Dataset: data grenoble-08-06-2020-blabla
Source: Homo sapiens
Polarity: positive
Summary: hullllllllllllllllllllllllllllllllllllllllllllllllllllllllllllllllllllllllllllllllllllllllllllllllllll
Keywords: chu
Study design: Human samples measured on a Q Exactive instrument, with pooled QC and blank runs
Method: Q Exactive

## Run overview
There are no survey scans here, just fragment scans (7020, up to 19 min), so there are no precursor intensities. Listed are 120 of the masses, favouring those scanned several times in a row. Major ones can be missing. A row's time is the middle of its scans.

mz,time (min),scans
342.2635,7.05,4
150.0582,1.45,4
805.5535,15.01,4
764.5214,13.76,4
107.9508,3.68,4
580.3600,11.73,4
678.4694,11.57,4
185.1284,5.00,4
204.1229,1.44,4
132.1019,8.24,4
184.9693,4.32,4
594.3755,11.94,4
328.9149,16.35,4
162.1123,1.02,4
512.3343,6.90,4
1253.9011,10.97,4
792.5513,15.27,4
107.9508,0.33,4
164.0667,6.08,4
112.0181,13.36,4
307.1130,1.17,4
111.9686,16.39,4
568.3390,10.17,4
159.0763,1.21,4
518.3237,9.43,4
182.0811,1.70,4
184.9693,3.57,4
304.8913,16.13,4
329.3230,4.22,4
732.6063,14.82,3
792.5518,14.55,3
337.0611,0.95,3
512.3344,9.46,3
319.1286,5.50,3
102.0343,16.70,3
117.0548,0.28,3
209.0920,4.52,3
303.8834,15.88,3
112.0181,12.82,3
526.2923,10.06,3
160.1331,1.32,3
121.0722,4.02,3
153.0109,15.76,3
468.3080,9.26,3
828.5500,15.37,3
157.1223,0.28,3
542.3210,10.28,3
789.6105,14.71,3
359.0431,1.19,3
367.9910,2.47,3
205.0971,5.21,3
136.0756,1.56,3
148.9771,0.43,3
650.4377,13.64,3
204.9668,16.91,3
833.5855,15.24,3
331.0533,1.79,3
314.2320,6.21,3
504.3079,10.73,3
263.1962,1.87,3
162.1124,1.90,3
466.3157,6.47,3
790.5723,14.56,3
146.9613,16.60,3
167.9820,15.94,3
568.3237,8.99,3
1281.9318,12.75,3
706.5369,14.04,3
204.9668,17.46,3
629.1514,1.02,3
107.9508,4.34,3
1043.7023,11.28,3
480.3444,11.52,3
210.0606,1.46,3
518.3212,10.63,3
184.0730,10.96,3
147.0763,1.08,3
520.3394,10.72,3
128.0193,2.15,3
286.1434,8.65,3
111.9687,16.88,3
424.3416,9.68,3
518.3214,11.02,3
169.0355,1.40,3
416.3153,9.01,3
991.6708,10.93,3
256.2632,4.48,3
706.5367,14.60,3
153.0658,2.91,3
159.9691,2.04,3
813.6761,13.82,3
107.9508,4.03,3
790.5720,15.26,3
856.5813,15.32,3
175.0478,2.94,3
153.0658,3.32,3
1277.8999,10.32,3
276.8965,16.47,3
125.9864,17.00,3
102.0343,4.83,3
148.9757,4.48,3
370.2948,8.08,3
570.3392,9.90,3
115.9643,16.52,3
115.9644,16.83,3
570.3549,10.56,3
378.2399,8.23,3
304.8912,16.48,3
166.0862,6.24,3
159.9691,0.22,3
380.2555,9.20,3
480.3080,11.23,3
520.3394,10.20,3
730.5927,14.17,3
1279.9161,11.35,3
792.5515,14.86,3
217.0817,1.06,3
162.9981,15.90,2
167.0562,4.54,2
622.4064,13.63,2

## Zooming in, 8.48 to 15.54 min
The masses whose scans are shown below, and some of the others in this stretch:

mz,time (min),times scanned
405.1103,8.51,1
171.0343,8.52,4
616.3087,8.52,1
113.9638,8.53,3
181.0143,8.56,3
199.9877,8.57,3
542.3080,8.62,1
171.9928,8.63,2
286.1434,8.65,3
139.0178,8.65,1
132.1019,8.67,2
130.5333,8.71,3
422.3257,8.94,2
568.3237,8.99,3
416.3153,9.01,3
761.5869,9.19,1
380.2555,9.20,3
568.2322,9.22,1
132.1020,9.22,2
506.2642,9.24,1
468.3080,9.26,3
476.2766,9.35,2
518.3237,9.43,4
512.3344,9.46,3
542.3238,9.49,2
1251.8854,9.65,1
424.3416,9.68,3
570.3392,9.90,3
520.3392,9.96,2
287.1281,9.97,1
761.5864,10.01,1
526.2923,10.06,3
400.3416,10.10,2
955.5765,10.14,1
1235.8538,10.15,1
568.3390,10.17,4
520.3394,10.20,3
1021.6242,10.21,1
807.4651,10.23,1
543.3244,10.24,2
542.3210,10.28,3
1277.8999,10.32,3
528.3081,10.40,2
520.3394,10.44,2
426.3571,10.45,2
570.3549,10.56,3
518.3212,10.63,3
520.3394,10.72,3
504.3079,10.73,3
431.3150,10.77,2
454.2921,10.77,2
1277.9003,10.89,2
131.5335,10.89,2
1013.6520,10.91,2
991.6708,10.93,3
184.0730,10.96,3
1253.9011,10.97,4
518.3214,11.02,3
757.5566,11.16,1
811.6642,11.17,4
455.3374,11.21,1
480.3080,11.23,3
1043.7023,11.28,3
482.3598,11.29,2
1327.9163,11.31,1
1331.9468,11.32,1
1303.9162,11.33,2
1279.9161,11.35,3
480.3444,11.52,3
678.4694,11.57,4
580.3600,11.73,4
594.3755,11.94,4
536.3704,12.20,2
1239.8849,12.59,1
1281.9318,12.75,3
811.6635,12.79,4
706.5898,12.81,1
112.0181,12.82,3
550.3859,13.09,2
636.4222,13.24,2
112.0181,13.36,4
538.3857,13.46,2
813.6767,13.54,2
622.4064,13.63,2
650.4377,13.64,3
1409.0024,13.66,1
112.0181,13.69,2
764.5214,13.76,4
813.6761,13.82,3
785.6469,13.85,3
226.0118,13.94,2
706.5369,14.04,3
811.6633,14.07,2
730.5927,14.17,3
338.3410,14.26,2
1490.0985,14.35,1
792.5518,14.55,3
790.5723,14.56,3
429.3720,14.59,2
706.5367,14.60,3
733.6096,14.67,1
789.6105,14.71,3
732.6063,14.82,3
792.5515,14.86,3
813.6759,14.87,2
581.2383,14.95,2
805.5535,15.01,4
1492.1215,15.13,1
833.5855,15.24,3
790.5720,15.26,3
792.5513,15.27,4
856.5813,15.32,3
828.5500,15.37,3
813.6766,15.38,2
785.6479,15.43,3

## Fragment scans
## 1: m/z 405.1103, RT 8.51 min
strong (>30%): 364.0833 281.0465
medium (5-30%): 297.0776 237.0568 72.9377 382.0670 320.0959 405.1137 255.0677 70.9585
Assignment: Reads as iron adduct ion (FeC18H25N2O5+).

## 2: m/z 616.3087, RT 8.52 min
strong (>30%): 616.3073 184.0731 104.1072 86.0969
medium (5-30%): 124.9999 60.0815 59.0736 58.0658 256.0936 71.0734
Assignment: Low-mass fragments fit 104.1072 C5H14NO+, 86.0969 C5H12N+, 60.0815 C3H10N+, 58.0658 C3H8N+.

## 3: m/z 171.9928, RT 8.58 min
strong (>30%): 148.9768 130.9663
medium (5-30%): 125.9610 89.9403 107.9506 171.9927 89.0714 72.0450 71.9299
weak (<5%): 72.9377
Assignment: Reads as inorganic or metal-containing ion.

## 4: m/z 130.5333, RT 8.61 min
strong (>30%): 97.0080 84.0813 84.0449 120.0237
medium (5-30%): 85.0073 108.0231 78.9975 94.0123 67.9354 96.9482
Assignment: Not annotated.

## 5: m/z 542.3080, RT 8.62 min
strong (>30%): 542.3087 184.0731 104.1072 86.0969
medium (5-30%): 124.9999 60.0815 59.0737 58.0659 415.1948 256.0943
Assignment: Tentatively the lipid PC 16:0;O2 (C24H48NO10P, [M+H]+).
Peak assignments: m/z 58.0659 C3H8N+; m/z 60.0815 C3H10N+; m/z 86.0969 C5H12N+; m/z 104.1072 C5H14NO+; m/z 124.9999 C2H6O4P+; m/z 184.0731 C5H15NO4P+; m/z 256.0943 C8H19NO6P+; m/z 542.3087 C24H49NO10P+ (precursor)

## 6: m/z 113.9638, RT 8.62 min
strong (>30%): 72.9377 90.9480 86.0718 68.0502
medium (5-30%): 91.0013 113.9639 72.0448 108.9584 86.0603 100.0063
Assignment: Reads as iron adduct ion (FeC2H4NO+).

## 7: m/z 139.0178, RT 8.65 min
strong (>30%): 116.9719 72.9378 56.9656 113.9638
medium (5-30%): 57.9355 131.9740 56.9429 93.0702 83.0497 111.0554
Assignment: Reads as inorganic or metal-containing ion.

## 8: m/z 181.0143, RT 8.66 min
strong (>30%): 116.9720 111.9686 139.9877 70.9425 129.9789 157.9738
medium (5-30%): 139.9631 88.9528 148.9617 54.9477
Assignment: Reads as inorganic or metal-containing ion.

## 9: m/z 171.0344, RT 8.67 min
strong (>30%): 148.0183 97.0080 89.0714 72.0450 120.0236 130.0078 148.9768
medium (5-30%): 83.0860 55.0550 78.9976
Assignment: Unassigned.

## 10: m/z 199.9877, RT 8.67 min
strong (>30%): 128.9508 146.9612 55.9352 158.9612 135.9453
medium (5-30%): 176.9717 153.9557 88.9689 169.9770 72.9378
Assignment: Reads as inorganic or metal-containing ion.

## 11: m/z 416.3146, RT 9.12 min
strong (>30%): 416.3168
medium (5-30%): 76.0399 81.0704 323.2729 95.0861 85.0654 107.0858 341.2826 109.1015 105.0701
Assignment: [M+H-H2O]+ of C26H43NO4, probably Glycolithocholic acid, CC(CCC(=O)NCC(=O)O)C1CCC2C3CCC4CC(O)CCC4(C)C3CCC12C. Likely class: Steroids and steroid derivatives.
Peak assignments: m/z 76.0399 C2H6NO2+; m/z 81.0704 C6H9+; m/z 85.0654 C5H9O+; m/z 95.0861 C7H11+; m/z 105.0701 C8H9+; m/z 107.0858 C8H11+; m/z 109.1015 C8H13+; m/z 416.3168 C26H42NO3+ (precursor)
Possible structures for C26H43NO4 [M+H-H2O]+ (probability): Glycolithocholic acid, CC(CCC(=O)NCC(=O)O)C1CCC2C3CCC4CC(O)CCC4(C)C3CCC12C 0.80; something else 0.20

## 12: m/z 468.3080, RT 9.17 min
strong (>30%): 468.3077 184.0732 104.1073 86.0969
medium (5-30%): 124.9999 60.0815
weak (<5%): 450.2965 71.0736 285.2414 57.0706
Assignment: Level 3: LPC 14:0 | C22H46NO7P | [M+H]+. The spectrum gives chain length, not branching or attachment site.
Peak assignments: m/z 60.0815 C3H10N+; m/z 86.0969 C5H12N+; m/z 104.1073 C5H14NO+; m/z 124.9999 C2H6O4P+; m/z 184.0732 C5H15NO4P+; m/z 468.3077 C22H47NO7P+ (precursor)

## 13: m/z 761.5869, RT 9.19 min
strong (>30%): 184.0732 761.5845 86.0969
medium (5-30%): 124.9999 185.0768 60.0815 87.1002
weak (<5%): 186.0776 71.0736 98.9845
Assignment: Tentative composition C42H83NO8P+. Likely class: Glycerophospholipids. What was isolated is the M+1 isotope of that ion.

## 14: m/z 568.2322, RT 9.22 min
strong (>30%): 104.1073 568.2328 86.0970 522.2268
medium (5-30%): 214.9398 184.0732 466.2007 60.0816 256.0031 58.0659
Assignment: Low-mass fragments fit 104.1073 C5H14NO+, 86.0970 C5H12N+.

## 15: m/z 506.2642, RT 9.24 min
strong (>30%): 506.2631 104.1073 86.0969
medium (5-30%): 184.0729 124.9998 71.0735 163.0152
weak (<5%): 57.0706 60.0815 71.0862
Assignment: Comes out with scan 12, and the two masses fit one molecule, C22H46NO7P, as [M+H]+ there and [M+K]+ here. Tentatively the lipid LPC 14:0 (C22H46NO7P, [M+K]+).
Peak assignments: m/z 57.0706 C4H9+; m/z 60.0815 C3H10N+; m/z 71.0862 C5H11+; m/z 86.0969 C5H12N+; m/z 104.1073 C5H14NO+; m/z 184.0729 C5H15NO4P+; m/z 506.2631 C22H46KNO7P+ (precursor)

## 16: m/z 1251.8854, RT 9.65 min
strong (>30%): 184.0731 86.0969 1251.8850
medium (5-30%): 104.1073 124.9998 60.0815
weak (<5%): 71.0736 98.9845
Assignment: Low-mass fragments fit 104.1073 C5H14NO+, 86.0969 C5H12N+.

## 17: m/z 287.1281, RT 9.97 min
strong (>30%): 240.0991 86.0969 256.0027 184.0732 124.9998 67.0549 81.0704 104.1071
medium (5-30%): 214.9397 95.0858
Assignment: Low-mass fragments fit 104.1071 C5H14NO+, 95.0858 C7H11+, 86.0969 C5H12N+, 81.0704 C6H9+, 67.0549 C5H7+.

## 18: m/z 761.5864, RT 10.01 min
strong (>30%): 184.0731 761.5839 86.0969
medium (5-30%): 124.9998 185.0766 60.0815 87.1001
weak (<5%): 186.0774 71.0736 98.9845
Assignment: Tentative composition C42H83NO8P+. What was isolated is the M+1 isotope of that ion.

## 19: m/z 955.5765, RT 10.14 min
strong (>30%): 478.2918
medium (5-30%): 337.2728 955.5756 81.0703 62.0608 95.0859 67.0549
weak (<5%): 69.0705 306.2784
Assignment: Tentative composition C46H89N2O14P2+.
Peak assignments: m/z 62.0608 C2H8NO+; m/z 67.0549 C5H7+; m/z 81.0703 C6H9+; m/z 95.0859 C7H11+; m/z 955.5756 C46H89N2O14P2+ (precursor)

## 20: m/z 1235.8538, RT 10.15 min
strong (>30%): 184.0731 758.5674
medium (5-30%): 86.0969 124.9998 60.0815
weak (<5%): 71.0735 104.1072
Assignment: Low-mass fragments fit 86.0969 C5H12N+, 60.0815 C3H10N+.

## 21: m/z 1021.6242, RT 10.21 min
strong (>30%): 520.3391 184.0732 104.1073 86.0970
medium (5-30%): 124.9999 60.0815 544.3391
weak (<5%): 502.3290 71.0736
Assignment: Low-mass fragments fit 104.1073 C5H14NO+, 86.0970 C5H12N+.

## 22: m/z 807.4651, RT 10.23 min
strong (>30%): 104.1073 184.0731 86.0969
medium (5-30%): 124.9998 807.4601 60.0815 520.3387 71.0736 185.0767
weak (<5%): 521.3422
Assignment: Low-mass fragments fit 104.1073 C5H14NO+, 86.0969 C5H12N+.

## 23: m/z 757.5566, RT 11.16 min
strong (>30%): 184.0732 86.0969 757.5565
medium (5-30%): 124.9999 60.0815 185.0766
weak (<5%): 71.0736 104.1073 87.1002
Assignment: [M+H]+ of PC 34:3, C42H78NO8P. What was isolated is the M+1 isotope of that ion.

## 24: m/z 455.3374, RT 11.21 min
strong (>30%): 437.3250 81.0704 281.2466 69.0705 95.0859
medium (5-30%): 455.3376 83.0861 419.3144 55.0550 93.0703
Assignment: Low-mass fragments fit 95.0859 C7H11+, 93.0703 C7H9+, 83.0861 C6H11+, 81.0704 C6H9+, 69.0705 C5H9+.

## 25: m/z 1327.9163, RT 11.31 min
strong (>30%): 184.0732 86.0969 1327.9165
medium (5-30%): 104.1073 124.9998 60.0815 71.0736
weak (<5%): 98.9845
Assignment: Low-mass fragments fit 104.1073 C5H14NO+, 86.0969 C5H12N+.

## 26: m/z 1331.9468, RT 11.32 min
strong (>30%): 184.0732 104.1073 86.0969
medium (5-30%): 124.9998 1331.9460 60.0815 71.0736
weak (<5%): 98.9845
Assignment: Low-mass fragments fit 104.1073 C5H14NO+, 86.0969 C5H12N+.

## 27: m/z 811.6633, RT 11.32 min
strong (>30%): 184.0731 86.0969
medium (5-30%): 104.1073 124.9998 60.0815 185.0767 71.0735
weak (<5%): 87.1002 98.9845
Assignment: Probably SM 42:3;O2, C47H91N2O6P, as [M+H]+.
Peak assignments: m/z 60.0815 C3H10N+; m/z 86.0969 C5H12N+; m/z 104.1073 C5H14NO+; m/z 124.9998 C2H6O4P+; m/z 184.0731 C5H15NO4P+

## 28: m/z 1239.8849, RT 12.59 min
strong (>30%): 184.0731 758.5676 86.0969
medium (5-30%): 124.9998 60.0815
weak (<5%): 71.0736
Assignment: Low-mass fragments fit 86.0969 C5H12N+, 60.0815 C3H10N+.

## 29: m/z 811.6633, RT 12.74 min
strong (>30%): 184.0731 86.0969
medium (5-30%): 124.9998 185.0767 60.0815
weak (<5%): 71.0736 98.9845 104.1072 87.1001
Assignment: Probably SM 42:3;O2, C47H91N2O6P, as [M+H]+.
Peak assignments: m/z 60.0815 C3H10N+; m/z 86.0969 C5H12N+; m/z 124.9998 C2H6O4P+; m/z 184.0731 C5H15NO4P+

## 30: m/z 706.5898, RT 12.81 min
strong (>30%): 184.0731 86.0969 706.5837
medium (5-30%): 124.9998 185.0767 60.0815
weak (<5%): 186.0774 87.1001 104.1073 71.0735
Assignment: Low-mass fragments fit 86.0969 C5H12N+, 60.0815 C3H10N+.

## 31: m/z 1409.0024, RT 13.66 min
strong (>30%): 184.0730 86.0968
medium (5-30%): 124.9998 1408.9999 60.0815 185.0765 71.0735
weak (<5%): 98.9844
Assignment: Low-mass fragments fit 86.0968 C5H12N+, 60.0815 C3H10N+.

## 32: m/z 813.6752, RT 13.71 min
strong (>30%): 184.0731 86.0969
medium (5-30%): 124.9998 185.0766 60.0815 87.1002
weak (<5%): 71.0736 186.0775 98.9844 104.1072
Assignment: Low-mass fragments fit 86.0969 C5H12N+, 60.0815 C3H10N+.

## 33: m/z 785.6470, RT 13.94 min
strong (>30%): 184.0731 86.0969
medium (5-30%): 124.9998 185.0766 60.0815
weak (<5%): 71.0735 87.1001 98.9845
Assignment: Low-mass fragments fit 86.0969 C5H12N+, 60.0815 C3H10N+.

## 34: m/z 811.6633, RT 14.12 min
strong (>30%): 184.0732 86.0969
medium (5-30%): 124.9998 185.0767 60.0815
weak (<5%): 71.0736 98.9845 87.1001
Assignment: Probably SM 42:3;O2, C47H91N2O6P, as [M+H]+.
Peak assignments: m/z 60.0815 C3H10N+; m/z 86.0969 C5H12N+; m/z 98.9845 H4O4P+; m/z 124.9998 C2H6O4P+; m/z 184.0732 C5H15NO4P+

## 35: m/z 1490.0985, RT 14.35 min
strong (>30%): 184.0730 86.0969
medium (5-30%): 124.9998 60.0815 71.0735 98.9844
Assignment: Low-mass fragments fit 86.0969 C5H12N+, 60.0815 C3H10N+.

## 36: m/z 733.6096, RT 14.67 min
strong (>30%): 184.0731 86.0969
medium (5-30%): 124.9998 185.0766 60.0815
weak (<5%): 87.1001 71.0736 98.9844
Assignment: Low-mass fragments fit 86.0969 C5H12N+, 60.0815 C3H10N+.

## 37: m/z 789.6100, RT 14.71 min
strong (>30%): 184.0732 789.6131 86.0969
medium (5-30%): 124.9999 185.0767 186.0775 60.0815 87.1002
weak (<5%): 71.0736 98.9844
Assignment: Low-mass fragments fit 86.0969 C5H12N+, 60.0815 C3H10N+.

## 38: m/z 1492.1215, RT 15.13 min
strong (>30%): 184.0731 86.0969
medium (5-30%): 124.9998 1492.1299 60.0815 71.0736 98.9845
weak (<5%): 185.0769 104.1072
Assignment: Low-mass fragments fit 86.0969 C5H12N+, 60.0815 C3H10N+.

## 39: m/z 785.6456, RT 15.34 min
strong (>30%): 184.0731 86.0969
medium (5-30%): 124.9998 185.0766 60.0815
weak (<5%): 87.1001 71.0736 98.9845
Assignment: Low-mass fragments fit 86.0969 C5H12N+, 60.0815 C3H10N+.

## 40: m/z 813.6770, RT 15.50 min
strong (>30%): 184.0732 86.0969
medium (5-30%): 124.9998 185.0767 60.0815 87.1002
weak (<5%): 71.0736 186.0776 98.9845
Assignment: Low-mass fragments fit 86.0969 C5H12N+, 60.0815 C3H10N+.

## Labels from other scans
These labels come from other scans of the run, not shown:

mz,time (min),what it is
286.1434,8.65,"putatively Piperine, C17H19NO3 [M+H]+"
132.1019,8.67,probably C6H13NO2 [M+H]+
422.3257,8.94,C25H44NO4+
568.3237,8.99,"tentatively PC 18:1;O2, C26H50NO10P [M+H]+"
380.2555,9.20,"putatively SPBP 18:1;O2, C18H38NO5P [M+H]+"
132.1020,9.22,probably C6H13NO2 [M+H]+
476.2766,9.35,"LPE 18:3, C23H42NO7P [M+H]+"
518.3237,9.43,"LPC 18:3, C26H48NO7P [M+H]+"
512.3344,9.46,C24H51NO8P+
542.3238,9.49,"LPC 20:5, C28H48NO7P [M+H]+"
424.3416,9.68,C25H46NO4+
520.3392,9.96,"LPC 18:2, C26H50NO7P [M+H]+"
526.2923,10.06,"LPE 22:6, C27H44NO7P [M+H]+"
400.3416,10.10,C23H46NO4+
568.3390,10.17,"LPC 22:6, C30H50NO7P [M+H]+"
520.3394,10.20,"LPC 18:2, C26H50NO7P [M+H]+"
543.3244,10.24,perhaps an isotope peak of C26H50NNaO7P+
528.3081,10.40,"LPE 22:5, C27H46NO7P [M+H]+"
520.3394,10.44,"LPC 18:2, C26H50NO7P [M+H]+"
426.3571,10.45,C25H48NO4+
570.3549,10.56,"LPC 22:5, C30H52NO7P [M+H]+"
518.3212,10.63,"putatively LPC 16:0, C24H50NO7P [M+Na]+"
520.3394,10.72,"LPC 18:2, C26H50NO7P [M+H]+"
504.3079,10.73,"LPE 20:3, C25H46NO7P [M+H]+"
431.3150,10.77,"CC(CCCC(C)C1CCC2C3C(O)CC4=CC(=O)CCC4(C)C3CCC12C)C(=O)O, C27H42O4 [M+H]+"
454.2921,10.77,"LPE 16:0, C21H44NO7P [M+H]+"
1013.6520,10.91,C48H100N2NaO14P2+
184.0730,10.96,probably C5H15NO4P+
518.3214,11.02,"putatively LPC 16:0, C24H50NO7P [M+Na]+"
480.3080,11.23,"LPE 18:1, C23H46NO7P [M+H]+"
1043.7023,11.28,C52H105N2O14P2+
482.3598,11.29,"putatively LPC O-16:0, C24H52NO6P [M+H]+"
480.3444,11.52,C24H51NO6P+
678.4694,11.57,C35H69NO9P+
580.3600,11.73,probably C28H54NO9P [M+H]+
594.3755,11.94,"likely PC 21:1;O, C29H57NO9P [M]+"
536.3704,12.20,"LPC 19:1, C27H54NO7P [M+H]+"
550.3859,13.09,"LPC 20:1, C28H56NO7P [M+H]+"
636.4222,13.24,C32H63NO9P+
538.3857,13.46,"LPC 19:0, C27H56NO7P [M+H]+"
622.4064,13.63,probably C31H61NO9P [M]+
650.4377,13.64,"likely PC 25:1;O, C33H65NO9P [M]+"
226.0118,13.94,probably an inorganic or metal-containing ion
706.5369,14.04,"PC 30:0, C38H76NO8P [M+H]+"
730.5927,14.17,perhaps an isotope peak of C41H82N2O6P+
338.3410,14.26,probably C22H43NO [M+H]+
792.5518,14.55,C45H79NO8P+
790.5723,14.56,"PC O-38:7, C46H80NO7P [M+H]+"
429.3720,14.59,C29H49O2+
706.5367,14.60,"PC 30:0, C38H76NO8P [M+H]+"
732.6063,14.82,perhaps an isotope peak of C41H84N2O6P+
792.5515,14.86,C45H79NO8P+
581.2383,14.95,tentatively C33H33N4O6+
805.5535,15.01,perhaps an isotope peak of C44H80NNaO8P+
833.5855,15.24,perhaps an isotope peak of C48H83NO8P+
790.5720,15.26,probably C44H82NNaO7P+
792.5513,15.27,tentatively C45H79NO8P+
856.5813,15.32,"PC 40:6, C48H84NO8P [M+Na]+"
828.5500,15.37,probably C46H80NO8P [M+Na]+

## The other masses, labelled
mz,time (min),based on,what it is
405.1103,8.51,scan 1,probably an iron adduct ion
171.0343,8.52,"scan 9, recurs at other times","no label (perhaps background, or a peak's tail)"
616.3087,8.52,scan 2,no label
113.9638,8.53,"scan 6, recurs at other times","probably an iron adduct ion (perhaps background, or a peak's tail)"
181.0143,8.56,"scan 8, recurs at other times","probably an inorganic or metal-containing ion (perhaps background, or a peak's tail)"
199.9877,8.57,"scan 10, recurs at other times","probably an inorganic or metal-containing ion (perhaps background, or a peak's tail)"
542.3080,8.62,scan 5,"tentatively PC 16:0;O2, C24H48NO10P [M+H]+"
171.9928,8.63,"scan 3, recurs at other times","probably an inorganic or metal-containing ion (perhaps background, or a peak's tail)"
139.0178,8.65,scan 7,probably an inorganic or metal-containing ion
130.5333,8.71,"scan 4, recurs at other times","no label (perhaps background, or a peak's tail)"
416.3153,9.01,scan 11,"likely Glycolithocholic acid, C26H43NO4 [M+H-H2O]+"
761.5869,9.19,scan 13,perhaps an isotope peak of C42H83NO8P+
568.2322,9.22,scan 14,no label
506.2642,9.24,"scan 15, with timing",probably [M+K]+ of the molecule that gives 468.3080 (LPC 14:0)
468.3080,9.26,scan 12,"LPC 14:0, C22H46NO7P [M+H]+"
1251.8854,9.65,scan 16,no label
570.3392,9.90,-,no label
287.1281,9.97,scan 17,no label
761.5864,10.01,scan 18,perhaps an isotope peak of C42H83NO8P+
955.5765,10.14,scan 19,tentatively C46H89N2O14P2+
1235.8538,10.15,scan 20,no label
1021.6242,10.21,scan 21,no label
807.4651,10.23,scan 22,no label
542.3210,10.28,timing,probably [M+Na]+ of the molecule that gives 520.3394 (LPC 18:2)
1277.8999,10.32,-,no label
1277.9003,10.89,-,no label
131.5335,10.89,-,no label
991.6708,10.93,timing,probably [2M+H]+ of the molecule that gives 518.3214 (putatively LPC 16:0)
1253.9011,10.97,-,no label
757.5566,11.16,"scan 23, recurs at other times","perhaps an isotope peak of C42H79NO8P+ (perhaps background, or a peak's tail)"
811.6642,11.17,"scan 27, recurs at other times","likely SM 42:3;O2, C47H91N2O6P [M+H]+ (perhaps background, or a peak's tail)"
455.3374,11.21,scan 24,no label
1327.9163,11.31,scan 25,no label
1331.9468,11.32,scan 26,no label
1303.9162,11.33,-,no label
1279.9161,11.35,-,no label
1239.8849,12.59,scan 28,no label
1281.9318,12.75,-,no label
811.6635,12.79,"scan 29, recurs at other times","likely SM 42:3;O2, C47H91N2O6P [M+H]+ (perhaps background, or a peak's tail)"
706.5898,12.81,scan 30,no label
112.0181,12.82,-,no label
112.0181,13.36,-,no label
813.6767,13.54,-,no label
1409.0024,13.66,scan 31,no label
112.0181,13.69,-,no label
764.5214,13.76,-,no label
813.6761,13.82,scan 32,no label
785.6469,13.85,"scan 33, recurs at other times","no label (perhaps background, or a peak's tail)"
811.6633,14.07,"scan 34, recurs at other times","likely SM 42:3;O2, C47H91N2O6P [M+H]+ (perhaps background, or a peak's tail)"
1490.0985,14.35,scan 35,no label
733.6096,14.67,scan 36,no label
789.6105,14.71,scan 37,no label
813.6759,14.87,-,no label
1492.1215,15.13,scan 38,no label
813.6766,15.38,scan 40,no label
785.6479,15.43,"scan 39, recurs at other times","no label (perhaps background, or a peak's tail)"

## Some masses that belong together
- At 9.26 min, 2 masses probably come from one molecule, LPC 14:0 (C22H46NO7P): 468.3080 [M+H]+ and 506.2642 [M+K]+.
- At 10.20 min, 2 masses probably come from one molecule, LPC 18:2 (C26H50NO7P): 520.3394 [M+H]+ and 542.3210 [M+Na]+.
- At 11.02 min, 2 masses probably come from one molecule, putatively LPC 16:0 (C24H50NO7P): 518.3214 [M+Na]+ and 991.6708 [2M+H]+.